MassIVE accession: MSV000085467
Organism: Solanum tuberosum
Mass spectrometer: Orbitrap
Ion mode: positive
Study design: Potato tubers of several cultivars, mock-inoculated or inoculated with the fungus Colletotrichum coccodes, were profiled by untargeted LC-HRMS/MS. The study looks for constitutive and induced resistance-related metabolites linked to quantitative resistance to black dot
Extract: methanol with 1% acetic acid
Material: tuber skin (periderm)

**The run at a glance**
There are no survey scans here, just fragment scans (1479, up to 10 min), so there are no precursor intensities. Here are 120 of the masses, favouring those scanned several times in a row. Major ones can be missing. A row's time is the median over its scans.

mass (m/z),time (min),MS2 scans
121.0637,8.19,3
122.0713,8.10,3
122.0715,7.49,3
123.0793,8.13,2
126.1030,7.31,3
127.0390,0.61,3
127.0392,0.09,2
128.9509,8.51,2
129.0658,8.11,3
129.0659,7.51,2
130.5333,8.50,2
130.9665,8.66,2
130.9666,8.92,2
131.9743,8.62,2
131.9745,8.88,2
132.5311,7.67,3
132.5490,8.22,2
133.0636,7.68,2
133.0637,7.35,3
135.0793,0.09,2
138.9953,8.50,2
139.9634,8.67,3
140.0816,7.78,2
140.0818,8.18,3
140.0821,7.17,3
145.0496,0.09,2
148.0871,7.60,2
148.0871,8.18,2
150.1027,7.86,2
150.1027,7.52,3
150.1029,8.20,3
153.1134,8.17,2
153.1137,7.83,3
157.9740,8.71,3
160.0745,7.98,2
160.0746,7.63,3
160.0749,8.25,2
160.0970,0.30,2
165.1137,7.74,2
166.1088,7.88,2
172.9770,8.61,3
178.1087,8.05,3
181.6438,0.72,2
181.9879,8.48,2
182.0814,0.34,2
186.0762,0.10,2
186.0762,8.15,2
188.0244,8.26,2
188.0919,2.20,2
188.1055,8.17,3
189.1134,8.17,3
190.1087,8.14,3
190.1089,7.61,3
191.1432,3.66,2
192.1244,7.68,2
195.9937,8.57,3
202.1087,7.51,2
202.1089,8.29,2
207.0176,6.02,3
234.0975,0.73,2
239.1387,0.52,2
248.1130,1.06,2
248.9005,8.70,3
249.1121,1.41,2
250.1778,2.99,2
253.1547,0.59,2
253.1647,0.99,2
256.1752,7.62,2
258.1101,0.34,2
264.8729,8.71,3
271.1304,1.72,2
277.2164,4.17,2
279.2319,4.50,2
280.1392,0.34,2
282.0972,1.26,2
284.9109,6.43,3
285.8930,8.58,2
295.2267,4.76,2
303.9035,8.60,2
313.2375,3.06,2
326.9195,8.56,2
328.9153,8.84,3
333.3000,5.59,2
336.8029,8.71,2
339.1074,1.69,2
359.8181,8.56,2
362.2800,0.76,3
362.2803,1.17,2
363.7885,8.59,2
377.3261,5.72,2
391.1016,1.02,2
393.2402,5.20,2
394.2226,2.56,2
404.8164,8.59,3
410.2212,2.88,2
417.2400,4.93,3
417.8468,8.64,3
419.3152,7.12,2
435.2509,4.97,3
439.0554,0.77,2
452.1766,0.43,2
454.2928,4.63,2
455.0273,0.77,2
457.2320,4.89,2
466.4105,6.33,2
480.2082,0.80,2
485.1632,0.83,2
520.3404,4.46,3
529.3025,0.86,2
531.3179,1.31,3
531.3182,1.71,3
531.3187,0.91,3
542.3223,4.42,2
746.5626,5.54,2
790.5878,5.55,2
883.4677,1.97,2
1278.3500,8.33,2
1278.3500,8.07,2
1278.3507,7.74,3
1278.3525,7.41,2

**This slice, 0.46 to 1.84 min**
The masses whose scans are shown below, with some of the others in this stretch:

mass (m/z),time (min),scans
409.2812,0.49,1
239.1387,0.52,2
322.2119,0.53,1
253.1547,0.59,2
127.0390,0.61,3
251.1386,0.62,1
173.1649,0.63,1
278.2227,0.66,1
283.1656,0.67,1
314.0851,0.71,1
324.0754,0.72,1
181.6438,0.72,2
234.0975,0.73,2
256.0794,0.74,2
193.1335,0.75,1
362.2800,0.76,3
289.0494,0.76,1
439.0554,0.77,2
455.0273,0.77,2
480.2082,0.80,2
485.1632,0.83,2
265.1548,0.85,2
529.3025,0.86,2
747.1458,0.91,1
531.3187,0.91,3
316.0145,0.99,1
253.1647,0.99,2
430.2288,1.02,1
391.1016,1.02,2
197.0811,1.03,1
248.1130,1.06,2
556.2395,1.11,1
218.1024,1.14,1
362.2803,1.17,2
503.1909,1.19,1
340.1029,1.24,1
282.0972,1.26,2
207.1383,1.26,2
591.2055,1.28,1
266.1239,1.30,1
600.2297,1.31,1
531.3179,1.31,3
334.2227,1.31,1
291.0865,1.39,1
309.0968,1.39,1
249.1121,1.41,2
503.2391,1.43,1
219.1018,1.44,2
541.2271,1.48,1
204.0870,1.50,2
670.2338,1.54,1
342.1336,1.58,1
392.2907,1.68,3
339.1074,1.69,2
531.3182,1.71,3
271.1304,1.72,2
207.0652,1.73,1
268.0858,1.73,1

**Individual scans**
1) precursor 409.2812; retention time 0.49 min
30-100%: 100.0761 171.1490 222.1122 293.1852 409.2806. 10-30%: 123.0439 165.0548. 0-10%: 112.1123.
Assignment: Likely formula C21H36N4O4 ([M+H]+, ion C21H37N4O4+). Likely class: Phenols.
Ranked candidates for C21H36N4O4 [M+H]+: CC(=O)NCCCNCCCCNCCCNC(=O)CCc1ccc(O)c(O)c1 (in silico) (20%); CC(=O)NCCCNCCCCN(CCCN)C(=O)CCc1ccc(O)c(O)c1 (in silico) (3%); something else (77%)
Assigned peaks: 409.2806 = C21H37N4O4+ (precursor); 222.1122 = C12H16NO3+ (C9H21N3O lost); 171.1490 = C9H19N2O+; 165.0548 = C9H9O3+; 123.0439 = C7H7O2+; 112.1123 = C7H14N+; 100.0761 = C5H10NO+

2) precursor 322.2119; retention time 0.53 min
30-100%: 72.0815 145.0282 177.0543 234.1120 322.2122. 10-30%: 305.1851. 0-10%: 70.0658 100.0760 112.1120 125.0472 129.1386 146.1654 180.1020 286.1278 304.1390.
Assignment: Likely formula C17H27N3O3 ([M+H]+, ion C17H28N3O3+).
Ranked candidates for C17H27N3O3 [M+H]+: COc1cc(C=CC(=O)NCCCNCCCCN)ccc1O (in silico) (18%); COc1cc(C=CC(=O)NCCCCNCCCN)ccc1O (16%); something else (66%)
Assigned peaks: 322.2122 = C17H28N3O3+ (precursor); 180.1020 = C10H14NO2+ (C7H14N2O lost); 177.0543 = C10H9O3+ (C7H19N3 lost); 146.1654 = C7H20N3+ (C10H8O3 lost); 145.0282 = C9H5O2+; 129.1386 = C7H17N2+ (C10H11NO3 lost); 112.1120 = C7H14N+; 100.0760 = C5H10NO+; 72.0815 = C4H10N+; 70.0658 = C4H8N+

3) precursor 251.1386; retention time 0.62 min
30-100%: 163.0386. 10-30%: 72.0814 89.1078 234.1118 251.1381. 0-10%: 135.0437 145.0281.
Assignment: Tentative composition C13H19N2O3+. This ion alone may not settle the call.
Assigned peaks: 251.1381 = C13H19N2O3+ (precursor); 163.0386 = C9H7O3+ (C4H12N2 lost); 135.0437 = C8H7O2+ (C5H12N2O lost); 89.1078 = C4H13N2+ (C9H6O3 lost); 72.0814 = C4H10N+ (C9H9NO3 lost)

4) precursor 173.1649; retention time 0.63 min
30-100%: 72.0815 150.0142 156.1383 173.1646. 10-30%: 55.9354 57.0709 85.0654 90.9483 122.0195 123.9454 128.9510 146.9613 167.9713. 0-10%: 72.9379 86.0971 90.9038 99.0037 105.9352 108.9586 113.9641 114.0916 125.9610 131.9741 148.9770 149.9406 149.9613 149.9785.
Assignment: Likely formula C9H20N2O ([M+H]+, ion C9H21N2O+). Likely class: Carboximidic acids and derivatives.
Assigned peaks: 173.1646 = C9H21N2O+ (precursor); 156.1383 = C9H18NO+ (NH3 lost); 114.0916 = C6H12NO+ (C3H9N lost); 86.0971 = C5H12N+ (C4H9NO lost); 85.0654 = C5H9O+ (C4H12N2 lost); 72.0815 = C4H10N+ (C5H11NO lost); 57.0709 = C4H9+ (C5H12N2O lost)

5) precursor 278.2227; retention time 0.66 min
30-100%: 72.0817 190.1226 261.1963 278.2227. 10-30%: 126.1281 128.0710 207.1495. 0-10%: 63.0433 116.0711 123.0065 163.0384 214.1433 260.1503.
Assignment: Likely formula C16H27N3O ([M+H]+, ion C16H28N3O+). Likely class: Benzene and substituted derivatives.
Ranked candidates for C16H27N3O [M+H]+: NCCCCNCCCCNC(=O)Cc1ccccc1 (in silico) (18%); Cc1ccc(C(=O)NCCCCNCCCCN)cc1 (in silico) (4%); something else (78%)
Assigned peaks: 278.2227 = C16H28N3O+ (precursor); 261.1963 = C16H25N2O+ (NH3 lost); 207.1495 = C12H19N2O+ (C4H9N lost); 190.1226 = C12H16NO+ (C4H12N2 lost); 126.1281 = C8H16N+ (C8H12N2O lost); 72.0817 = C4H10N+

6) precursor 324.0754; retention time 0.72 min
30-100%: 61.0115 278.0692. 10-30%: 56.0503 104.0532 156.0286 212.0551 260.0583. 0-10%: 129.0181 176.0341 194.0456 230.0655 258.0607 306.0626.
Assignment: Likely formula C11H17NO8S ([M+H]+, ion C11H18NO8S+). Likely class: Carboxylic acids and derivatives.
Ranked candidates for C11H17NO8S [M+H]+: CSCCC(NC(=O)C(O)(CC(=O)O)CC(=O)O)C(=O)O (22%); CSCCC(NC(=O)CC(O)(CC(=O)O)C(=O)O)C(=O)O (17%); CSCCC(N)C(=O)OC(=O)CC(O)(CC(=O)O)C(=O)O (4%); something else (57%)
Assigned peaks: 278.0692 = C10H16NO6S+ (CH2O2 lost); 260.0583 = C10H14NO5S+ (CH2O2 + H2O lost); 258.0607 = C10H12NO7+; 230.0655 = C9H12NO6+ (C2H6O2S lost); 212.0551 = C9H10NO5+; 194.0456 = C9H8NO4+; 176.0341 = C9H6NO3+; 156.0286 = C6H6NO4+ (C5H12O4S lost); 129.0181 = C5H5O4+ (C6H13NO4S lost); 104.0532 = C4H10NS+; 61.0115 = C2H5S+; 56.0503 = C3H6N+

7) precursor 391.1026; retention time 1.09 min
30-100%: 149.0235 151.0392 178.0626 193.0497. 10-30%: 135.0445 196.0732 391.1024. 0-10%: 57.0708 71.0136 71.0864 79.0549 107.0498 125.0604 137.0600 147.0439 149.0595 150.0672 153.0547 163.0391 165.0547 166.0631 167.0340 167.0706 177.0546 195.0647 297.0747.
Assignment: Tentative composition C19H19O9+.
Assigned peaks: 391.1024 = C19H19O9+ (precursor); 196.0732 = C10H12O4+•; 193.0497 = C10H9O4+ (C9H10O5 lost); 178.0626 = C10H10O3+•; 177.0546 = C10H9O3+; 167.0706 = C9H11O3+; 167.0340 = C8H7O4+; 165.0547 = C9H9O3+; 163.0391 = C9H7O3+; 153.0547 = C8H9O3+; 151.0392 = C8H7O3+; 149.0595 = C9H9O2+; 149.0235 = C8H5O3+; 147.0439 = C9H7O2+; 137.0600 = C8H9O2+; 135.0445 = C8H7O2+; 125.0604 = C7H9O2+; 107.0498 = C7H7O+; 79.0549 = C6H7+; 71.0864 = C5H11+; 71.0136 = C3H3O2+; 57.0708 = C4H9+

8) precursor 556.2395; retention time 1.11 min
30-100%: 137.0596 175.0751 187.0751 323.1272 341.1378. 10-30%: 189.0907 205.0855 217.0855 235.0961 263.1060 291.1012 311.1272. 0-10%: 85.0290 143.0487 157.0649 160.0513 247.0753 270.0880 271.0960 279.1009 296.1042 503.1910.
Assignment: COc1cc(C(O)C2COC(c3ccc(OC4OC(CO)C(O)C(O)C4O)c(OC)c3)C2CO)ccc1O or a close isomer (C26H34O12, [M+NH4]+). Likely class: Lignan glycosides.
Ranked candidates for C26H34O12 [M+NH4]+: olivil 4-O-glucopyranoside, COc1cc(CC2(O)COC(c3ccc(OC4OC(CO)C(O)C(O)C4O)c(OC)c3)C2CO)ccc1O (8%); COc1cc(C(O)C2COC(c3ccc(OC4OC(CO)C(O)C(O)C4O)c(OC)c3)C2CO)ccc1O (8%); Olivil 4'-O-glucoside, COc1cc(C2OCC(O)(Cc3ccc(OC4OC(CO)C(O)C(O)C4O)c(OC)c3)C2CO)ccc1O (6%); COc1cc2c(cc1O)CC(O)(CO)C(CO)C2c1ccc(OC2OC(CO)C(O)C(O)C2O)c(OC)c1 (5%); Tanegoside (Not validated), COc1cc(C2OCC(C(OC3OC(CO)C(O)C(O)C3O)c3ccc(O)c(OC)c3)C2CO)ccc1O (4%); something else (69%)
Assigned peaks: 503.1910 = C26H31O10+ (2 H2O + NH3 lost); 291.1012 = C19H15O3+; 271.0960 = C16H15O4+; 247.0753 = C17H11O2+; 235.0961 = C13H15O4+; 217.0855 = C13H13O3+; 205.0855 = C12H13O3+; 189.0907 = C12H13O2+; 187.0751 = C12H11O2+; 175.0751 = C11H11O2+; 157.0649 = C11H9O+; 143.0487 = C10H7O+; 137.0596 = C8H9O2+; 85.0290 = C4H5O2+

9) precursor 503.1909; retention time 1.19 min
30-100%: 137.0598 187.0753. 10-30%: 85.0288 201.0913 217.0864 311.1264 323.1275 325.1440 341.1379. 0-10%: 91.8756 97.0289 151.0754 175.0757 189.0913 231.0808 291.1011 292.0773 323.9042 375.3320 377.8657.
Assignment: Appears at about the same time as scan 8, and together they fit one molecule, C26H34O12, as [M+NH4]+ there and [M+H-2H2O]+ here. That would make the ion C26H31O10+.
Assigned peaks: 341.1379 = C20H21O5+ (C6H10O5 lost); 325.1440 = C20H21O4+ (C6H10O6 lost); 323.1275 = C20H19O4+ (C6H12O6 lost); 291.1011 = C19H15O3+; 231.0808 = C17H11O+; 217.0864 = C13H13O3+; 201.0913 = C13H13O2+; 189.0913 = C12H13O2+; 187.0753 = C12H11O2+; 175.0757 = C11H11O2+; 151.0754 = C9H11O2+; 137.0598 = C8H9O2+; 97.0289 = C5H5O2+; 85.0288 = C4H5O2+

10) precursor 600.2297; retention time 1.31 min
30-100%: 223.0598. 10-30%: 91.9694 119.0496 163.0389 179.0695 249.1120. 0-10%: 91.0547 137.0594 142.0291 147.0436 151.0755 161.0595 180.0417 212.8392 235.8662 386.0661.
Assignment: Likely formula C27H34O14 ([M+NH4]+, ion C27H38NO14+).
Assigned peaks: 249.1120 = C14H17O4+; 223.0598 = C11H11O5+; 163.0389 = C9H7O3+; 161.0595 = C10H9O2+; 151.0755 = C9H11O2+; 147.0436 = C9H7O2+; 137.0594 = C8H9O2+; 119.0496 = C8H7O+; 91.0547 = C7H7+

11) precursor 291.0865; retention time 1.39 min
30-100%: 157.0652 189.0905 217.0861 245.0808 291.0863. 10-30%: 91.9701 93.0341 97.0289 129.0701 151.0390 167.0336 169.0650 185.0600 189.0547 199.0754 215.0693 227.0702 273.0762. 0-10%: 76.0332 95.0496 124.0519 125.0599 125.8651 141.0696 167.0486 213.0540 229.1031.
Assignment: Ion formula C15H15O6+; adduct and structure open.
Assigned peaks: 291.0863 = C15H15O6+ (precursor); 273.0762 = C15H13O5+ (H2O lost); 245.0808 = C14H13O4+ (CH2O2 lost); 227.0702 = C14H11O3+ (CH2O2 + H2O lost); 217.0861 = C13H13O3+ (C2H2O3 lost); 199.0754 = C13H11O2+ (C2H4O4 lost); 189.0547 = C11H9O3+ (C4H6O3 lost); 185.0600 = C12H9O2+ (C3H6O4 lost); 169.0650 = C12H9O+ (C3H6O5 lost); 167.0486 = C12H7O+ (C3H8O5 lost); 167.0336 = C8H7O4+ (C7H8O2 lost); 157.0652 = C11H9O+ (C4H6O5 lost); 151.0390 = C8H7O3+ (C7H8O3 lost); 141.0696 = C11H9+ (C4H6O6 lost); 129.0701 = C10H9+ (C5H6O6 lost); 125.0599 = C7H9O2+ (C8H6O4 lost); 97.0289 = C5H5O2+ (C10H10O4 lost); 95.0496 = C6H7O+ (C9H8O5 lost); 93.0341 = C6H5O+ (C9H10O5 lost)

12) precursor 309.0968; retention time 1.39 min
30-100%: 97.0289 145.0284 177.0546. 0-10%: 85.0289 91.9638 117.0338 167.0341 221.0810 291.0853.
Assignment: Ion formula C15H17O7+; adduct and structure open. Likely class: Cinnamic acids and derivatives.
Assigned peaks: 221.0810 = C12H13O4+ (C3H4O3 lost); 177.0546 = C10H9O3+ (C5H8O4 lost); 167.0341 = C8H7O4+ (C7H10O3 lost); 145.0284 = C9H5O2+ (C6H12O5 lost); 117.0338 = C8H5O+ (C7H12O6 lost); 97.0289 = C5H5O2+; 85.0289 = C4H5O2+

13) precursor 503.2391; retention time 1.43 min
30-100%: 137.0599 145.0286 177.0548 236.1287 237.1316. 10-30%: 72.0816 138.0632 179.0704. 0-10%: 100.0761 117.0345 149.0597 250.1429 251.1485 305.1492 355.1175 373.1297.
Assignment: By mass alone: 100.0761 C5H10NO+, 72.0816 C4H10N+.

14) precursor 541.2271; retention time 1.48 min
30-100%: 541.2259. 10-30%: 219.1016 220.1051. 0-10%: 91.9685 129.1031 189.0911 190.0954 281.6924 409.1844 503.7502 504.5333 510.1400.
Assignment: Likely formula C24H38O12 ([M+Na]+, ion C24H38NaO12+). This ion alone may not settle the call.
Assigned peaks: 541.2259 = C24H38NaO12+ (precursor); 409.1844 = C19H30NaO8+ (C5H8O4 lost); 219.1016 = C13H15O3+; 189.0911 = C12H13O2+

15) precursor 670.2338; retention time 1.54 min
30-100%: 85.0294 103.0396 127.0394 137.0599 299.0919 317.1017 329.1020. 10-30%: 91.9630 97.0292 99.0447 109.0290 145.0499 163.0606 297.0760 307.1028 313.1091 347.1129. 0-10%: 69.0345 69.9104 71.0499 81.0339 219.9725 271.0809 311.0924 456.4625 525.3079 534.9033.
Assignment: Likely formula C30H36O16 ([M+NH4]+, ion C30H40NO16+).
Ranked candidates for C30H36O16 [M+NH4]+: COc1cc(C2Oc3c(OC)cc(C(=O)O)cc3C2CO)ccc1OC1OC(COC(=O)CC(C)(O)CC(=O)O)C(O)C(O)C1O (in silico) (11%); something else (89%)
Assigned peaks: 347.1129 = C18H19O7+; 329.1020 = C18H17O6+; 317.1017 = C17H17O6+; 313.1091 = C18H17O5+; 311.0924 = C18H15O5+; 307.1028 = C12H19O9+; 299.0919 = C17H15O5+; 297.0760 = C17H13O5+; 271.0809 = C12H15O7+; 163.0606 = C6H11O5+; 145.0499 = C6H9O4+; 137.0599 = C8H9O2+; 127.0394 = C6H7O3+; 109.0290 = C6H5O2+; 103.0396 = C4H7O3+; 99.0447 = C5H7O2+; 97.0292 = C5H5O2+; 85.0294 = C4H5O2+; 81.0339 = C5H5O+; 71.0499 = C4H7O+; 69.0345 = C4H5O+

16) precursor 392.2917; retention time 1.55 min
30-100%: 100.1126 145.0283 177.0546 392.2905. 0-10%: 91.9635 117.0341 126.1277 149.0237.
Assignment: Likely formula C22H37N3O3 ([M+H]+, ion C22H38N3O3+).
Ranked candidates for C22H37N3O3 [M+H]+: COc1cc(C=CC(=O)N(CCCCN(C)C)CCCCN(C)C)ccc1O (in silico) (21%); something else (79%)
Assigned peaks: 392.2905 = C22H38N3O3+ (precursor); 177.0546 = C10H9O3+; 149.0237 = C8H5O3+; 145.0283 = C9H5O2+; 126.1277 = C8H16N+; 117.0341 = C8H5O+; 100.1126 = C6H14N+

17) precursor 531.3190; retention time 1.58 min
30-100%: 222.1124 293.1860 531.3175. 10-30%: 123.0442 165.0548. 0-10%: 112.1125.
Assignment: Neutral formula C28H42N4O6 ([M+H]+); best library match Kukoamine A, SMILES O=C(CCc1ccc(O)c(O)c1)NCCCNCCCCNCCCNC(=O)CCc1ccc(O)c(O)c1. Ambiguous: Kukoamine B (NCCCN(CCCCNCCCNC(=O)CCc1ccc(O)c(O)c1)C(=O)CCc1ccc(O)c(O)c1) fits too. Class: Benzenoids / Phenols.
Assigned peaks: 531.3175 = C28H43N4O6+ (precursor); 293.1860 = C16H25N2O3+; 222.1124 = C12H16NO3+; 165.0548 = C9H9O3+; 123.0442 = C7H7O2+; 112.1125 = C7H14N+

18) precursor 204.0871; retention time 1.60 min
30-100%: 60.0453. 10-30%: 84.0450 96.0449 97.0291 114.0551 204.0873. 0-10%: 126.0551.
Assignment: Ion formula C8H14NO5+; adduct and structure open.
Assigned peaks: 204.0873 = C8H14NO5+ (precursor); 126.0551 = C6H8NO2+ (C2H6O3 lost); 114.0551 = C5H8NO2+ (C3H6O3 lost); 97.0291 = C5H5O2+ (C3H9NO3 lost); 96.0449 = C5H6NO+ (C3H8O4 lost); 84.0450 = C4H6NO+ (C4H8O4 lost); 60.0453 = C2H6NO+ (C6H8O4 lost)

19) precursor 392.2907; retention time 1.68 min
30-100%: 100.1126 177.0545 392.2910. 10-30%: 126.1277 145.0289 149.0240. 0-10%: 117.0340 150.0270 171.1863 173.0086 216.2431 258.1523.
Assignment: Likely formula C22H37N3O3 ([M+H]+, ion C22H38N3O3+).
Ranked candidates for C22H37N3O3 [M+H]+: COc1cc(C=CC(=O)N(CCCCN(C)C)CCCCN(C)C)ccc1O (in silico) (21%); something else (79%)
Assigned peaks: 392.2910 = C22H38N3O3+ (precursor); 216.2431 = C12H30N3+ (C10H8O3 lost); 177.0545 = C10H9O3+; 171.1863 = C10H23N2+; 149.0240 = C8H5O3+; 145.0289 = C9H5O2+; 126.1277 = C8H16N+; 117.0340 = C8H5O+; 100.1126 = C6H14N+

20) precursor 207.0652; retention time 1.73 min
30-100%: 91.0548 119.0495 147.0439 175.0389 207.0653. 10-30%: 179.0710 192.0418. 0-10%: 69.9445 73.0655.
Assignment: Ion formula C11H11O4+; adduct and structure open. Likely class: Cinnamic acids and derivatives.
Assigned peaks: 207.0653 = C11H11O4+ (precursor); 192.0418 = C10H8O4+•; 179.0710 = C10H11O3+ (CO lost); 175.0389 = C10H7O3+ (CH4O lost); 147.0439 = C9H7O2+ (C2H4O2 lost); 119.0495 = C8H7O+ (C3H4O3 lost); 91.0548 = C7H7+ (C4H4O4 lost)

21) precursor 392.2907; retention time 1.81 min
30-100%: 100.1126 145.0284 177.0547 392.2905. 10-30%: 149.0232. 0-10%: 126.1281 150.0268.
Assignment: Likely formula C22H37N3O3 ([M+H]+, ion C22H38N3O3+).
Ranked candidates for C22H37N3O3 [M+H]+: COc1cc(C=CC(=O)N(CCCCN(C)C)CCCCN(C)C)ccc1O (in silico) (21%); something else (79%)
Assigned peaks: 392.2905 = C22H38N3O3+ (precursor); 177.0547 = C10H9O3+; 149.0232 = C8H5O3+; 145.0284 = C9H5O2+; 126.1281 = C8H16N+; 100.1126 = C6H14N+

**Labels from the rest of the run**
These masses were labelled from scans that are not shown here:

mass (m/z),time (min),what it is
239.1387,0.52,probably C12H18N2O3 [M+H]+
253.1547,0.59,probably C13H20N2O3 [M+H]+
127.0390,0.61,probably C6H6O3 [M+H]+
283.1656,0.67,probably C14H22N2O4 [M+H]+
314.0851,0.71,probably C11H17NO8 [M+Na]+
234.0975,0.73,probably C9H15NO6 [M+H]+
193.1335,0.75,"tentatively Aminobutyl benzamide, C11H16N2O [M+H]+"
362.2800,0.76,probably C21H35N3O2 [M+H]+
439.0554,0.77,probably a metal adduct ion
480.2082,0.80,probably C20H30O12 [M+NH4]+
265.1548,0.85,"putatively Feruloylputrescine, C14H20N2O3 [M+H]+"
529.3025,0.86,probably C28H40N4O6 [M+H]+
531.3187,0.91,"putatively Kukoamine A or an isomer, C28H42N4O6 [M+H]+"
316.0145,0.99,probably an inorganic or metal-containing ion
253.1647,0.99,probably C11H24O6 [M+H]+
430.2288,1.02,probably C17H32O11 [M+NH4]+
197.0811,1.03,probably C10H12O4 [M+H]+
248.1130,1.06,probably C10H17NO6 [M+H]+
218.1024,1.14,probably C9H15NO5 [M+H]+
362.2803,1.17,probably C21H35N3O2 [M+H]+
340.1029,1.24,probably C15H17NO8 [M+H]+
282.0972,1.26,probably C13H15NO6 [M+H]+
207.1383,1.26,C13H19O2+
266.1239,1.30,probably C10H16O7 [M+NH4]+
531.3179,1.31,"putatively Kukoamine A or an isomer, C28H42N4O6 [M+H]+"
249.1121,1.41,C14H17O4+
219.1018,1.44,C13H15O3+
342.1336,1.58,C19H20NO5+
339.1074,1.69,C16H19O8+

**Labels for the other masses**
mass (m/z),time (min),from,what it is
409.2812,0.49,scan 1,probably C21H36N4O4 [M+H]+
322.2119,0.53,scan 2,probably C17H27N3O3 [M+H]+
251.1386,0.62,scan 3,tentatively C13H19N2O3+
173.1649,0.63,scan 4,probably C9H20N2O [M+H]+
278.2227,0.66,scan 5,probably C16H27N3O [M+H]+
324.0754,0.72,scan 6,probably C11H17NO8S [M+H]+
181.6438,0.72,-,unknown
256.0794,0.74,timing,probably [M+Na]+ of the molecule that gives 234.0975 (C9H15NO6)
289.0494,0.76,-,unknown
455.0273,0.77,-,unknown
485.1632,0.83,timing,probably [M+Na]+ of the molecule that gives 480.2082 (C20H30O12)
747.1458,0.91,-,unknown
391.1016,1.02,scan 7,tentatively C19H19O9+
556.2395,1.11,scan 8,"COc1cc(C(O)C2COC(c3ccc(OC4OC(CO)C(O)C(O)C4O)c(OC)c3)C2CO)ccc1O or an isomer, C26H34O12 [M+NH4]+"
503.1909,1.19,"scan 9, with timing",probably [M+H-2H2O]+ of the molecule that gives 556.2395 (C26H34O12)
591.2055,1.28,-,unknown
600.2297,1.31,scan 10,probably C27H34O14 [M+NH4]+
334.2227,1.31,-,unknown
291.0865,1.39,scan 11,C15H15O6+
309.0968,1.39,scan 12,C15H17O7+
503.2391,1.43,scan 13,unknown
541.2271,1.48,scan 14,probably C24H38O12 [M+Na]+
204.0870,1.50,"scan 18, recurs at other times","C8H14NO5+ (perhaps background, or a peak's tail)"
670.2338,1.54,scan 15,probably C30H36O16 [M+NH4]+
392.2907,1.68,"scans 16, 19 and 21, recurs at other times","probably C22H37N3O3 [M+H]+ (perhaps background, or a peak's tail)"
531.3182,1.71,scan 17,"putatively Kukoamine A or an isomer, C28H42N4O6 [M+H]+"
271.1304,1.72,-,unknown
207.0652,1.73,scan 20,C11H11O4+
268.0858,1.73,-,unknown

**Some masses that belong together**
- At 0.73 min, 2 masses probably come from one molecule, C9H15NO6: 234.0975 [M+H]+ and 256.0794 [M+Na]+.
- At 0.80 min, 2 masses probably come from one molecule, C20H30O12: 480.2082 [M+NH4]+ and 485.1632 [M+Na]+.
- At 1.11 min, 2 masses probably come from one molecule, COc1cc(C(O)C2COC(c3ccc(OC4OC(CO)C(O)C(O)C4O)c(OC)c3)C2CO)ccc1O or an isomer (C26H34O12): 556.2395 [M+NH4]+ and 503.1909 [M+H-2H2O]+.